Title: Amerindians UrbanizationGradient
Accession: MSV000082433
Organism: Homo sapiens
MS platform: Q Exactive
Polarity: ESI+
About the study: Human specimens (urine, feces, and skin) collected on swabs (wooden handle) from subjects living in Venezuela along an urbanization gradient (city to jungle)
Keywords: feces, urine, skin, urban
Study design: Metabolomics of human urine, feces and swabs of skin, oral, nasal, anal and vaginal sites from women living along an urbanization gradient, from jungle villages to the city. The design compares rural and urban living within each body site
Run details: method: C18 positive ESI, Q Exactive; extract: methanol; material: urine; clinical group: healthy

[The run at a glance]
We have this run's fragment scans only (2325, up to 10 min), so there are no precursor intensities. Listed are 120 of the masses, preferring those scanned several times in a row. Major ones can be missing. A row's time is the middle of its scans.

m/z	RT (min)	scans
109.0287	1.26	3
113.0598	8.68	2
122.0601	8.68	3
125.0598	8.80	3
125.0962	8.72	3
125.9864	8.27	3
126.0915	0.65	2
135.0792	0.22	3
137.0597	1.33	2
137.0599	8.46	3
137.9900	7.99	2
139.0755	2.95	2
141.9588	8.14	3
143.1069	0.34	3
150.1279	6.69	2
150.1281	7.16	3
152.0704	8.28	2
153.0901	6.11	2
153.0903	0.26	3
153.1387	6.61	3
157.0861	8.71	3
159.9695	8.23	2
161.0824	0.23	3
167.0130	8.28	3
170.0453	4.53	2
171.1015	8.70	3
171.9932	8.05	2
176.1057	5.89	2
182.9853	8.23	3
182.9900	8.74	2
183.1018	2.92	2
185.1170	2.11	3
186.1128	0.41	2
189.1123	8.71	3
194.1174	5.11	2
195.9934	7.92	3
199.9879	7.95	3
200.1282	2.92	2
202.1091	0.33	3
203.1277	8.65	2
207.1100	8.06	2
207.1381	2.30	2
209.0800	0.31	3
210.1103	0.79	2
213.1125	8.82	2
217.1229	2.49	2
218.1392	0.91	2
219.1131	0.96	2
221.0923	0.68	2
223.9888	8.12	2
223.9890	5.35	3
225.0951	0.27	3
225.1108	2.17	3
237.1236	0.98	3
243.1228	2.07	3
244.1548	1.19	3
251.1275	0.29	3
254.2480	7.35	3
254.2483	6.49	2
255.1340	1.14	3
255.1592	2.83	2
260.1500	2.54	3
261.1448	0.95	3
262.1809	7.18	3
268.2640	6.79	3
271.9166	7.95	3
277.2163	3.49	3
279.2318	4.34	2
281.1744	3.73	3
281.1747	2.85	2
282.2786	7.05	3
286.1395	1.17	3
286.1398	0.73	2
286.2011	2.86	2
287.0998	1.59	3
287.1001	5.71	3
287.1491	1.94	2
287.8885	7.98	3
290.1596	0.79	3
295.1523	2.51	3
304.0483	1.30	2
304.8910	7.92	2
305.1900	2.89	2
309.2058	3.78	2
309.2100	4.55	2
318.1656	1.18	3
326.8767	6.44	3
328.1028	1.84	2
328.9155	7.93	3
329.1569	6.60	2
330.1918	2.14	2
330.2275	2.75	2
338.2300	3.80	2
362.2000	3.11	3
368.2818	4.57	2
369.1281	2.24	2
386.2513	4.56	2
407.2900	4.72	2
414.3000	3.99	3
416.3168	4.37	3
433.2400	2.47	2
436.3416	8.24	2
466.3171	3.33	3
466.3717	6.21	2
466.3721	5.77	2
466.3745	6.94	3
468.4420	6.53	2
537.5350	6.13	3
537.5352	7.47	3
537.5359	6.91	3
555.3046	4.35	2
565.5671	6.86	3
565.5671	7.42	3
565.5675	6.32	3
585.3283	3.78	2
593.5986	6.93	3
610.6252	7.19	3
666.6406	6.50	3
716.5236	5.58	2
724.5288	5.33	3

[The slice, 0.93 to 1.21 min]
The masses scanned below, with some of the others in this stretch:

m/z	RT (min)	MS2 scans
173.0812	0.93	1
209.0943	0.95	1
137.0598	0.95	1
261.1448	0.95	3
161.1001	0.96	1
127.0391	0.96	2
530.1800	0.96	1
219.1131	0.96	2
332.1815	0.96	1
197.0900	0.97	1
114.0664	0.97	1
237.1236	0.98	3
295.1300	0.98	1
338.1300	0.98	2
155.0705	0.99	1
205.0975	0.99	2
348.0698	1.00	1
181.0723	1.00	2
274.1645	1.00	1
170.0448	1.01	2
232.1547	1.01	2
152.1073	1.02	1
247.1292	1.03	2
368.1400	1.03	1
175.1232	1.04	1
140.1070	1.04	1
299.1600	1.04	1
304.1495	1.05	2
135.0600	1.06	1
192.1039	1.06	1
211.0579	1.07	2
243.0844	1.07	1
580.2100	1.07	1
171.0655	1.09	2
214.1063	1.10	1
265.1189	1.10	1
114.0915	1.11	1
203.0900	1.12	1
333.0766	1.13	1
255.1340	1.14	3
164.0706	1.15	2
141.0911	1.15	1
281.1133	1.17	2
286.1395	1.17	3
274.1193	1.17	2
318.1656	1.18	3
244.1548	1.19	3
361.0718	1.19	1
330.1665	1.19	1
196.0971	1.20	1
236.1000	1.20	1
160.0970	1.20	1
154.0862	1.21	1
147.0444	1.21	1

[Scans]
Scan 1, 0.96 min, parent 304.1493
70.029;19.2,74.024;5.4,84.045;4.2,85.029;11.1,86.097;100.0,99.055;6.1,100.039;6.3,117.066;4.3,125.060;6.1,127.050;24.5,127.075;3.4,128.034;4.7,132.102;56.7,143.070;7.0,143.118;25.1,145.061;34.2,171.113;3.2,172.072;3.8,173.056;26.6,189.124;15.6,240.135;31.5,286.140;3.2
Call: Likely formula C12H21N3O6 ([M+H]+, ion C12H22N3O6+).
Peak formulas, by exact mass: m/z 70.029 C3H4NO+; m/z 74.024 C2H4NO2+; m/z 84.045 C4H6NO+; m/z 85.029 C4H5O2+; m/z 86.097 C5H12N+; m/z 99.055 C4H7N2O+; m/z 100.039 C4H6NO2+; m/z 117.066 C4H9N2O2+; m/z 125.060 C7H9O2+; m/z 127.050 C5H7N2O2+; m/z 128.034 C5H6NO3+; m/z 132.102 C6H14NO2+; m/z 143.070 C7H11O3+; m/z 143.118 C7H15N2O+; m/z 145.061 C5H9N2O3+; m/z 173.056 C6H9N2O4+; m/z 189.124 C8H17N2O3+; m/z 240.135 C11H18N3O3+ (loss of CH2O2 + H2O)
Candidates for C12H21N3O6 [M+H]+, with the chance of each: Asp-Gly-Leu, CC(C)CC(NC(=O)CNC(=O)C(N)CC(=O)O)C(=O)O: 0.16; Asp-Gly-Ile, CCC(C)C(NC(=O)CNC(=O)C(N)CC(=O)O)C(=O)O: 0.09; not listed: 0.75

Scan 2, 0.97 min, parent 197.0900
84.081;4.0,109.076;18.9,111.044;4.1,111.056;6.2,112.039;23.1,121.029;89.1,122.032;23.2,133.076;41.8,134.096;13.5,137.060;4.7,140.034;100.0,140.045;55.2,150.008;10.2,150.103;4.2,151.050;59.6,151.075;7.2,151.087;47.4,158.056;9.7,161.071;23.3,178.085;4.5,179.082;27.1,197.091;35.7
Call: Likely formula C9H12N2O3 ([M+H]+, ion C9H13N2O3+).
Peak formulas, by exact mass: m/z 84.081 C5H10N+; m/z 109.076 C6H9N2+ (loss of C3H4O3); m/z 111.044 C6H7O2+ (loss of C3H6N2O); m/z 111.056 C5H7N2O+ (loss of C4H6O2); m/z 112.039 C5H6NO2+ (loss of C4H7NO); m/z 121.029 C7H5O2+ (loss of C2H8N2O); m/z 133.076 C8H9N2+ (loss of CH2O2 + H2O); m/z 137.060 C8H9O2+ (loss of CH4N2O); m/z 140.034 C6H6NO3+ (loss of C3H7N); m/z 151.050 C7H7N2O2+ (loss of C2H6O); m/z 151.087 C8H11N2O+ (loss of CH2O2); m/z 161.071 C9H9N2O+ (loss of 2 H2O); m/z 179.082 C9H11N2O2+ (loss of H2O); m/z 197.091 C9H13N2O3+ (precursor)

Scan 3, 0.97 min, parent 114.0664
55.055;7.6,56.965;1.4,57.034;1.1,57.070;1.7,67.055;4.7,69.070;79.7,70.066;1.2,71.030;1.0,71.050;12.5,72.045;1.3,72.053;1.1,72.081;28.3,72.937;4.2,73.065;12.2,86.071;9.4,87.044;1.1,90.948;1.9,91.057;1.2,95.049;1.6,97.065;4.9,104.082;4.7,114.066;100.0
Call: Ion formula probably C4H8N3O+. The call may need more than this one scan.

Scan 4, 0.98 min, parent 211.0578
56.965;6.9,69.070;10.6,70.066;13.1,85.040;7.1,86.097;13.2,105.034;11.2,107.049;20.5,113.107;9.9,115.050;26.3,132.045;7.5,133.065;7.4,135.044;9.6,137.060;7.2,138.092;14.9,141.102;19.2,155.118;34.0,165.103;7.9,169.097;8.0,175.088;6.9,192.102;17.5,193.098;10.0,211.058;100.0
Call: By mass alone: 115.050 C4H7N2O2+, 85.040 C3H5N2O+, 69.070 C5H9+.

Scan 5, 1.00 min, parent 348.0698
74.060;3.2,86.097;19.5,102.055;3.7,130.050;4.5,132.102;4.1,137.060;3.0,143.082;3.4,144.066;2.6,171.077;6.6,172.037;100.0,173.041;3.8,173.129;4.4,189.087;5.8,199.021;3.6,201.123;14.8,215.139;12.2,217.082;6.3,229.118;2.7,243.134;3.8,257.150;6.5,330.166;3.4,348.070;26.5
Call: Likely formula C14H15NO8 ([M+Na]+, ion C14H15NNaO8+). Class: Organooxygen compounds.
Peak formulas, by exact mass: m/z 130.050 C5H8NO3+; m/z 172.037 C8H7NNaO2+; m/z 348.070 C14H15NNaO8+ (precursor)
Candidates for C14H15NO8 [M+Na]+, with the chance of each: Dihyroxy-1H-indole glucuronide I, O=C(O)C1OC(Oc2cc3[nH]ccc3cc2O)C(O)C(O)C1O: 0.08; O=C1Nc2ccccc2C1OC1OC(C(=O)O)C(O)C(O)C1O (in silico): 0.05; not listed: 0.87

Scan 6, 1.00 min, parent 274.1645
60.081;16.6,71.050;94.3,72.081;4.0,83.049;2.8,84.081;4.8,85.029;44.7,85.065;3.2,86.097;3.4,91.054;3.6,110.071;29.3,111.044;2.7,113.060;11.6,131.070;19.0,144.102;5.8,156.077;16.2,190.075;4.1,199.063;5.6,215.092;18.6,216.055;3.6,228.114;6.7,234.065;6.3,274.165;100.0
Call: acylcarnitine; CAR 6:1;O; C13H23NO5; [M+H]+. The places of the oxygens and of any double bond are not determined.
Peak formulas, by exact mass: m/z 60.081 C3H10N+; m/z 71.050 C4H7O+; m/z 72.081 C4H10N+; m/z 84.081 C5H10N+; m/z 85.029 C4H5O2+; m/z 113.060 C6H9O2+; m/z 131.070 C6H11O3+; m/z 144.102 C7H14NO2+; m/z 215.092 C10H15O5+ (loss of C3H9N); m/z 274.165 C13H24NO5+ (precursor)

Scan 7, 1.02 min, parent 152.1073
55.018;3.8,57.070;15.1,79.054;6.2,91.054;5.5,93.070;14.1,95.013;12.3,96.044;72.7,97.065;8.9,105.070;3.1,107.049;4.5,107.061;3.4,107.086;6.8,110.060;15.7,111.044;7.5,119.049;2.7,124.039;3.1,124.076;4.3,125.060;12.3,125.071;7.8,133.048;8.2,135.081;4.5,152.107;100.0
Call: Likely formula C9H13NO ([M+H]+, ion C9H14NO+).
Peak formulas, by exact mass: m/z 55.018 C3H3O+ (loss of C6H11N); m/z 57.070 C4H9+ (loss of C5H5NO); m/z 79.054 C6H7+ (loss of C3H7NO); m/z 91.054 C7H7+ (loss of C2H7NO); m/z 93.070 C7H9+ (loss of C2H5NO); m/z 96.044 C5H6NO+ (loss of C4H8); m/z 97.065 C6H9O+ (loss of C3H5N); m/z 105.070 C8H9+ (loss of CH5NO); m/z 107.049 C7H7O+ (loss of C2H7N); m/z 107.086 C8H11+ (loss of CH3NO); m/z 110.060 C6H8NO+ (loss of C3H6); m/z 124.076 C7H10NO+ (loss of C2H4); m/z 135.081 C9H11O+ (loss of NH3); m/z 152.107 C9H14NO+ (precursor)

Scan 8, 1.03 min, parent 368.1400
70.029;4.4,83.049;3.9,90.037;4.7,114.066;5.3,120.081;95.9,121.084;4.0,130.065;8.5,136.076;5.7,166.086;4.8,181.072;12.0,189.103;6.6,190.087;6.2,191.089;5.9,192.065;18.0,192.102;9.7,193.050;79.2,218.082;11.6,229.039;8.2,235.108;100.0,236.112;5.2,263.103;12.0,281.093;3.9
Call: By mass alone: 130.065 C9H8N+, 120.081 C8H10N+. Commonly read as 120.081 (phenylalanine immonium), though other structures fit.

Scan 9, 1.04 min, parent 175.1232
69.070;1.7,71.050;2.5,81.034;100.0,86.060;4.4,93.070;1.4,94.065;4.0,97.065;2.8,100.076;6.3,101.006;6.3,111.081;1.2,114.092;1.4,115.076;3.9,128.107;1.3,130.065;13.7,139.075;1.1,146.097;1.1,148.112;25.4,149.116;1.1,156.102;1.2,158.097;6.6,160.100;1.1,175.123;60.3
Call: Ion formula probably C11H15N2+. May be an in-source fragment.

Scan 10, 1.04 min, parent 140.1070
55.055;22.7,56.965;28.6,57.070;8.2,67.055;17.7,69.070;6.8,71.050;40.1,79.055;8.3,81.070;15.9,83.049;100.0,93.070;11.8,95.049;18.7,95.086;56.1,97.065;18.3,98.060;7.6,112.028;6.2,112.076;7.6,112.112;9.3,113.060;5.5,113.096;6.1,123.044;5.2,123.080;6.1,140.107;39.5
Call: The ion is C8H14NO+.
Peak formulas, by exact mass: m/z 55.055 C4H7+ (loss of C4H7NO); m/z 57.070 C4H9+ (loss of C4H5NO); m/z 67.055 C5H7+ (loss of C3H7NO); m/z 69.070 C5H9+ (loss of C3H5NO); m/z 71.050 C4H7O+ (loss of C4H7N); m/z 79.055 C6H7+ (loss of C2H7NO); m/z 81.070 C6H9+ (loss of C2H5NO); m/z 83.049 C5H7O+ (loss of C3H7N); m/z 93.070 C7H9+ (loss of CH5NO); m/z 95.049 C6H7O+ (loss of C2H7N); m/z 95.086 C7H11+ (loss of CH3NO); m/z 97.065 C6H9O+ (loss of C2H5N); m/z 98.060 C5H8NO+ (loss of C3H6); m/z 112.076 C6H10NO+ (loss of C2H4); m/z 112.112 C7H14N+ (loss of CO); m/z 113.096 C7H13O+ (loss of HCN); m/z 123.080 C8H11O+ (loss of NH3); m/z 140.107 C8H14NO+ (precursor)

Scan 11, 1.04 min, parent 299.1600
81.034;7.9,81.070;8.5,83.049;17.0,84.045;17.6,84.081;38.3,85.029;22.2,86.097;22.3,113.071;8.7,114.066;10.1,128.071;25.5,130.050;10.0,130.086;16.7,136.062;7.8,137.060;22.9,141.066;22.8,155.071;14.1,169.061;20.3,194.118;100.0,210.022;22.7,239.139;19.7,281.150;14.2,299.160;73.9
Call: Ion formula probably C14H23N2O5+. Class: Carboxylic acids and derivatives.
Peak formulas, by exact mass: m/z 81.034 C5H5O+; m/z 81.070 C6H9+; m/z 83.049 C5H7O+; m/z 84.045 C4H6NO+; m/z 84.081 C5H10N+; m/z 85.029 C4H5O2+; m/z 86.097 C5H12N+; m/z 113.071 C5H9N2O+; m/z 128.071 C6H10NO2+; m/z 130.050 C5H8NO3+; m/z 130.086 C6H12NO2+; m/z 137.060 C8H9O2+; m/z 141.066 C6H9N2O2+; m/z 155.071 C8H11O3+; m/z 169.061 C7H9N2O3+; m/z 194.118 C11H16NO2+; m/z 239.139 C12H19N2O3+ (loss of C2H4O2); m/z 281.150 C14H21N2O4+ (loss of H2O); m/z 299.160 C14H23N2O5+ (precursor)

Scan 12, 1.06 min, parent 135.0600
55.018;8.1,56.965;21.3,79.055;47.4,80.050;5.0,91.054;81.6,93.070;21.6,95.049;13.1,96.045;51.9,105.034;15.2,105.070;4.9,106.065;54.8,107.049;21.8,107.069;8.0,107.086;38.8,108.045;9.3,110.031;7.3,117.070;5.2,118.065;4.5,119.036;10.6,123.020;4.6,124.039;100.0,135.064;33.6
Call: Unassigned.

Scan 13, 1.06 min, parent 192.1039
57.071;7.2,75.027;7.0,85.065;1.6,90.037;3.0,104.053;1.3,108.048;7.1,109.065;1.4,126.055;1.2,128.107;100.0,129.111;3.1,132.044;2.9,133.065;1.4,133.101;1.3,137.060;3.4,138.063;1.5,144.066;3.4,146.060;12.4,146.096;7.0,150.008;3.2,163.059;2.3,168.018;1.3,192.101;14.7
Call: Likely formula C8H17NO2S ([M+H]+, ion C8H18NO2S+).
Peak formulas, by exact mass: m/z 57.071 C4H9+; m/z 75.027 C3H7S+; m/z 108.048 C3H10NOS+ (loss of C5H8O); m/z 128.107 C7H14NO+ (loss of CH4OS)

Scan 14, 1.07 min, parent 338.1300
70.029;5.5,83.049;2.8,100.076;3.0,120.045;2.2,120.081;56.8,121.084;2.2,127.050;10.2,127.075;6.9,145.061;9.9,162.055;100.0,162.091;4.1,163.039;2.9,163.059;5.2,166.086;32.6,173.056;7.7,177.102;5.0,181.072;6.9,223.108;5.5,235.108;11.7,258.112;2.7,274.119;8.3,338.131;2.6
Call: By mass alone: 173.056 C6H9N2O4+, 145.061 C5H9N2O3+, 127.050 C5H7N2O2+, 120.081 C8H10N+, 70.029 C3H4NO+. Commonly read as 120.081 (phenylalanine immonium), though other structures fit.

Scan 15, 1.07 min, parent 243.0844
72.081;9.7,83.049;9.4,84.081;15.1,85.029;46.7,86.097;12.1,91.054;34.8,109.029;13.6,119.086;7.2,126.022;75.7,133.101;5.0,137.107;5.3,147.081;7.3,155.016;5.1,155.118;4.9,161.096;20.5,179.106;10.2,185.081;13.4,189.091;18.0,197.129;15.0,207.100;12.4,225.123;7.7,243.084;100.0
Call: By mass alone: 119.086 C9H11+, 91.054 C7H7+, 85.029 C4H5O2+, 84.081 C5H10N+, 72.081 C4H10N+. Commonly read as 91.054 (benzyl or tropylium), 84.081 (lysine or pipecolate immonium), though other structures fit.

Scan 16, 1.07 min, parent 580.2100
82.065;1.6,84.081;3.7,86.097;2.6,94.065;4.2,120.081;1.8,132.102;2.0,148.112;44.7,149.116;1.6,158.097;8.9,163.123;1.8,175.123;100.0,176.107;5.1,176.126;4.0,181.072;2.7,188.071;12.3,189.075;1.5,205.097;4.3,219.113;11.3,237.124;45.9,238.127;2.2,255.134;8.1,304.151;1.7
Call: By mass alone: 158.097 C11H12N+, 148.112 C10H14N+.

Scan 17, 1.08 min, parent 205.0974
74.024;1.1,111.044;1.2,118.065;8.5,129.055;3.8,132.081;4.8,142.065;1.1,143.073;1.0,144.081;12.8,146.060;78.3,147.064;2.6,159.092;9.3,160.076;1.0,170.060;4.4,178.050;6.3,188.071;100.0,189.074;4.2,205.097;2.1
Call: [M+H]+ of Tryptophan (C11H12N2O2); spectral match. NC(Cc1c[nH]c2ccccc12)C(=O)O Ambiguous: O=C(O)CNCc1c[nH]c2ccccc12 fits too. Class: Indoles and derivatives.
Peak formulas, by exact mass: m/z 74.024 C2H4NO2+; m/z 118.065 C8H8N+ (loss of C3H5NO2); m/z 132.081 C9H10N+ (loss of C2H3NO2); m/z 142.065 C10H8N+ (loss of CH5NO2); m/z 144.081 C10H10N+ (loss of CH3NO2); m/z 146.060 C9H8NO+ (loss of C2H5NO); m/z 159.092 C10H11N2+ (loss of CH2O2); m/z 160.076 C10H10NO+ (loss of CH3NO); m/z 170.060 C11H8NO+ (loss of H2O + NH3); m/z 188.071 C11H10NO2+ (loss of NH3); m/z 205.097 C11H13N2O2+ (precursor)

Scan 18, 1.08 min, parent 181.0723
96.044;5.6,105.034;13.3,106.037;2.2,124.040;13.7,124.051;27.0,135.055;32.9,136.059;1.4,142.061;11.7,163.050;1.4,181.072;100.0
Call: The ion is C7H9N4O2+. Class: Imidazopyrimidines.
Peak formulas, by exact mass: m/z 96.044 C5H6NO+ (loss of C2H3N3O); m/z 124.040 C6H6NO2+ (loss of CH3N3); m/z 124.051 C5H6N3O+ (loss of C2H3NO); m/z 142.061 C5H8N3O2+ (loss of C2HN); m/z 181.072 C7H9N4O2+ (precursor)

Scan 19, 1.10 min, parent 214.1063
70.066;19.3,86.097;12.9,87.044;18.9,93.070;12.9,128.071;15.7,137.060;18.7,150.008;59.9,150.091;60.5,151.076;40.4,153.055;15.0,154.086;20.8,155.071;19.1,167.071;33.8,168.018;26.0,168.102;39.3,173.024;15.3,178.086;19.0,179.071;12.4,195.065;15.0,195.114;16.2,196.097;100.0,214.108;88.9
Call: Likely formula C10H15NO4 ([M+H]+, ion C10H16NO4+).
Peak formulas, by exact mass: m/z 70.066 C4H8N+; m/z 86.097 C5H12N+; m/z 87.044 C4H7O2+; m/z 93.070 C7H9+; m/z 128.071 C6H10NO2+ (loss of C4H6O2); m/z 137.060 C8H9O2+ (loss of C2H7NO2); m/z 150.091 C9H12NO+ (loss of CH2O2 + H2O); m/z 151.076 C9H11O2+ (loss of CH5NO2); m/z 153.055 C8H9O3+ (loss of C2H7NO); m/z 154.086 C8H12NO2+ (loss of C2H4O2); m/z 155.071 C8H11O3+ (loss of C2H5NO); m/z 167.071 C9H11O3+ (loss of CH5NO); m/z 168.102 C9H14NO2+ (loss of CH2O2); m/z 178.086 C10H12NO2+ (loss of 2 H2O); m/z 179.071 C10H11O3+ (loss of H2O + NH3); m/z 196.097 C10H14NO3+ (loss of H2O); m/z 214.108 C10H16NO4+ (precursor)

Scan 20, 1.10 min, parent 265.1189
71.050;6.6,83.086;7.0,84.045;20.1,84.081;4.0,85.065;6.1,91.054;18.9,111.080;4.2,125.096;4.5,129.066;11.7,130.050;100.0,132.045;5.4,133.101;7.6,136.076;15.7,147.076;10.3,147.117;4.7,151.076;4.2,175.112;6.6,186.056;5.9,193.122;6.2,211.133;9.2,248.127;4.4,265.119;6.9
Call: [M+H]+ of C13H16N2O4. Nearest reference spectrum Phenylacetylglutamine, NC(=O)CCC(NC(=O)Cc1ccccc1)C(=O)O; the fit is partial, so an isomer is as likely. Class: Organic acids and derivatives > Carboxylic acids and derivatives.
Peak formulas, by exact mass: m/z 84.045 C4H6NO+; m/z 91.054 C7H7+; m/z 129.066 C5H9N2O2+; m/z 130.050 C5H8NO3+; m/z 136.076 C8H10NO+; m/z 147.076 C5H11N2O3+; m/z 265.119 C13H17N2O4+ (precursor)

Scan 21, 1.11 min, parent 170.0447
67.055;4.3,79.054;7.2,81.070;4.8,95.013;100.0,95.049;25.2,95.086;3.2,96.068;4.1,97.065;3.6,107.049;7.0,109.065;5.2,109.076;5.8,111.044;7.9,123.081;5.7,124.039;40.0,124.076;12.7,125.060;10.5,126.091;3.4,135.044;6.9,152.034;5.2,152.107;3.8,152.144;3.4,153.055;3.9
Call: [M+H]+ of C7H7NO4; best candidate, uncertain: N-(2-furoyl)glycine, O=C(O)CNC(=O)c1ccco1.
Peak formulas, by exact mass: m/z 67.055 C5H7+; m/z 79.054 C6H7+ (loss of CHNO4); m/z 95.013 C5H3O2+ (loss of C2H5NO2); m/z 95.049 C6H7O+ (loss of CHNO3); m/z 111.044 C6H7O2+ (loss of CHNO2); m/z 124.039 C6H6NO2+ (loss of CH2O2); m/z 152.034 C7H6NO3+ (loss of H2O)
Candidates for C7H7NO4 [M+H]+, with the chance of each: N-(2-furoyl)glycine, O=C(O)CNC(=O)c1ccco1: 0.57; not listed: 0.43

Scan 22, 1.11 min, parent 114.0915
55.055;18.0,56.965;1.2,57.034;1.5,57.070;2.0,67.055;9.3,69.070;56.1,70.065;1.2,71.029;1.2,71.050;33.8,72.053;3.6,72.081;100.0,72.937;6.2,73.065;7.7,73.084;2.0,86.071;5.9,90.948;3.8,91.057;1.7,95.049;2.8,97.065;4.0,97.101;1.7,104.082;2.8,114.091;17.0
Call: The ion is C6H12NO+.
Peak formulas, by exact mass: m/z 55.055 C4H7+ (loss of C2H5NO); m/z 67.055 C5H7+ (loss of CH5NO); m/z 69.070 C5H9+ (loss of CH3NO); m/z 71.050 C4H7O+ (loss of C2H5N); m/z 72.081 C4H10N+ (loss of C2H2O); m/z 73.065 C4H9O+ (loss of C2H3N); m/z 114.091 C6H12NO+ (precursor)

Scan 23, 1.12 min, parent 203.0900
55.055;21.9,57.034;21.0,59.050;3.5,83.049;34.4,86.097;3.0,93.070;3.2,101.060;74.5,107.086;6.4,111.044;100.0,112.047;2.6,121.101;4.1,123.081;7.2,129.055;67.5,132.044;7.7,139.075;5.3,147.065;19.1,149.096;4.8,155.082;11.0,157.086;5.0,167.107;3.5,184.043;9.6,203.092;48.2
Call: Ion formula probably C9H15O5+.
Peak formulas, by exact mass: m/z 55.055 C4H7+; m/z 57.034 C3H5O+; m/z 83.049 C5H7O+; m/z 101.060 C5H9O2+; m/z 107.086 C8H11+ (loss of CH4O5); m/z 111.044 C6H7O2+ (loss of C3H8O3); m/z 123.081 C8H11O+ (loss of CH4O4); m/z 129.055 C6H9O3+ (loss of C3H6O2); m/z 139.075 C8H11O2+ (loss of CH2O2 + H2O); m/z 147.065 C6H11O4+ (loss of C3H4O); m/z 157.086 C8H13O3+ (loss of CH2O2); m/z 203.092 C9H15O5+ (precursor)

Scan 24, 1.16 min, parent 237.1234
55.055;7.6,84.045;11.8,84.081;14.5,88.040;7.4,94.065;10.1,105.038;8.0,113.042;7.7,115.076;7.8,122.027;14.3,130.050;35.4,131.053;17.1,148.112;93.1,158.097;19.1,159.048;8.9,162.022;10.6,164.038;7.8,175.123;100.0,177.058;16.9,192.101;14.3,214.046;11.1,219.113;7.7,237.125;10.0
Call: Likely formula C12H16N2O3 ([M+H]+, ion C12H17N2O3+).
Peak formulas, by exact mass: m/z 55.055 C4H7+; m/z 84.045 C4H6NO+; m/z 84.081 C5H10N+; m/z 88.040 C3H6NO2+; m/z 94.065 C6H8N+; m/z 115.076 C6H11O2+; m/z 130.050 C5H8NO3+; m/z 148.112 C10H14N+ (loss of C2H3NO3); m/z 158.097 C11H12N+ (loss of CH5NO3); m/z 175.123 C11H15N2+ (loss of CH2O3); m/z 219.113 C12H15N2O2+ (loss of H2O); m/z 237.125 C12H17N2O3+ (precursor)

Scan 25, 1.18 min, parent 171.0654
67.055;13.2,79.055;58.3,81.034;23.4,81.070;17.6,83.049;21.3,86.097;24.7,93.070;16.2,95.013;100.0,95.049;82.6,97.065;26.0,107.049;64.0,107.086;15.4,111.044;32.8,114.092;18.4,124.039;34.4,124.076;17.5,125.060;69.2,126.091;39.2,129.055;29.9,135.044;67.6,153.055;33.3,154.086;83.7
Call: Losses from the precursor: H2O to 153.055, 2 H2O to 135.044, CH2O2 to 125.060, CH2O2 + H2O to 107.049. By mass alone: 95.013 C5H3O2+, 93.070 C7H9+, 83.049 C5H7O+, 81.070 C6H9+, 81.034 C5H5O+, 79.055 C6H7+, 67.055 C5H7+.

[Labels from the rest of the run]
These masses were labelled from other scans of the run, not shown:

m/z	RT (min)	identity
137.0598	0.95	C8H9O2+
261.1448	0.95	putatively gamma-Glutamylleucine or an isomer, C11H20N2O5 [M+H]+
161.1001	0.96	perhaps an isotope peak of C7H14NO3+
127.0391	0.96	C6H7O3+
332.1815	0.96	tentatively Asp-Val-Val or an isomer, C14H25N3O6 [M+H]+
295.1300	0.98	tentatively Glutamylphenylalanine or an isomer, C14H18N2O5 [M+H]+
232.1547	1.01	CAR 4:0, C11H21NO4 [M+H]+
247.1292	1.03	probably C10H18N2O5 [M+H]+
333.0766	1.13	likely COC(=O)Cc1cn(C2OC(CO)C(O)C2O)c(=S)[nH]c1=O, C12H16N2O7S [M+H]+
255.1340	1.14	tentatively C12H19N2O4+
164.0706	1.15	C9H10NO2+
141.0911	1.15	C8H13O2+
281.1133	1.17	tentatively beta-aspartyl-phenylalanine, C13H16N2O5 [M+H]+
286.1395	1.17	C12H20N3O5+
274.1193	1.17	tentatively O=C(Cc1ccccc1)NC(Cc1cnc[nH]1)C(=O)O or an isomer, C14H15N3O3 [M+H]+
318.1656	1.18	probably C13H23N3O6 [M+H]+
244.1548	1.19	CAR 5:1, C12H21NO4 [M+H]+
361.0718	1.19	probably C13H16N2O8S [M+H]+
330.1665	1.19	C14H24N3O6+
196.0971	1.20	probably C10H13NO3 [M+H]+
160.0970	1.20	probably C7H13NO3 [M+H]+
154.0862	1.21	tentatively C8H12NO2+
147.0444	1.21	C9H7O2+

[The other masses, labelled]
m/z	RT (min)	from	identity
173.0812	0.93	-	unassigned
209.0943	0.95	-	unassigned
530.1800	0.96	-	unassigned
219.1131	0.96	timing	probably [M+H-H2O]+ of the molecule that gives 237.1236 (C12H16N2O3)
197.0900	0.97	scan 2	probably C9H12N2O3 [M+H]+
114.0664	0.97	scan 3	tentatively C4H8N3O+
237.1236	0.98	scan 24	probably C12H16N2O3 [M+H]+
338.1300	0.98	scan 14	unassigned
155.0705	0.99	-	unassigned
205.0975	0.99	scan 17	putatively Tryptophan or an isomer, C11H12N2O2 [M+H]+
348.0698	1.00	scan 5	probably C14H15NO8 [M+Na]+
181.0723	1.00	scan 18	C7H9N4O2+
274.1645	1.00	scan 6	CAR 6:1;O, C13H23NO5 [M+H]+
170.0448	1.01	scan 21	tentatively N-(2-furoyl)glycine, C7H7NO4 [M+H]+
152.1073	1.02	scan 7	probably C9H13NO [M+H]+
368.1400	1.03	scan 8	unassigned
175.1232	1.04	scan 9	tentatively C11H15N2+
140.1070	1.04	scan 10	C8H14NO+
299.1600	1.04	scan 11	tentatively C14H23N2O5+
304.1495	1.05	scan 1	probably C12H21N3O6 [M+H]+
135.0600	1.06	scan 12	unassigned
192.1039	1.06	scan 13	probably C8H17NO2S [M+H]+
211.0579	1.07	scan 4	unassigned
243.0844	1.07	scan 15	unassigned
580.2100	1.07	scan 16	unassigned
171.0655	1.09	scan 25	unassigned
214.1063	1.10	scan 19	probably C10H15NO4 [M+H]+
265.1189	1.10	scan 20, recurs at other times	tentatively Phenylacetylglutamine or an isomer, C13H16N2O4 [M+H]+ (perhaps background, or a peak's tail)
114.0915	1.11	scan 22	C6H12NO+
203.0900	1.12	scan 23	tentatively C9H15O5+
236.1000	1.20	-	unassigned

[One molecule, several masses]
- At 0.98 min, 2 masses probably come from one molecule, C12H16N2O3: 237.1236 [M+H]+ and 219.1131 [M+H-H2O]+.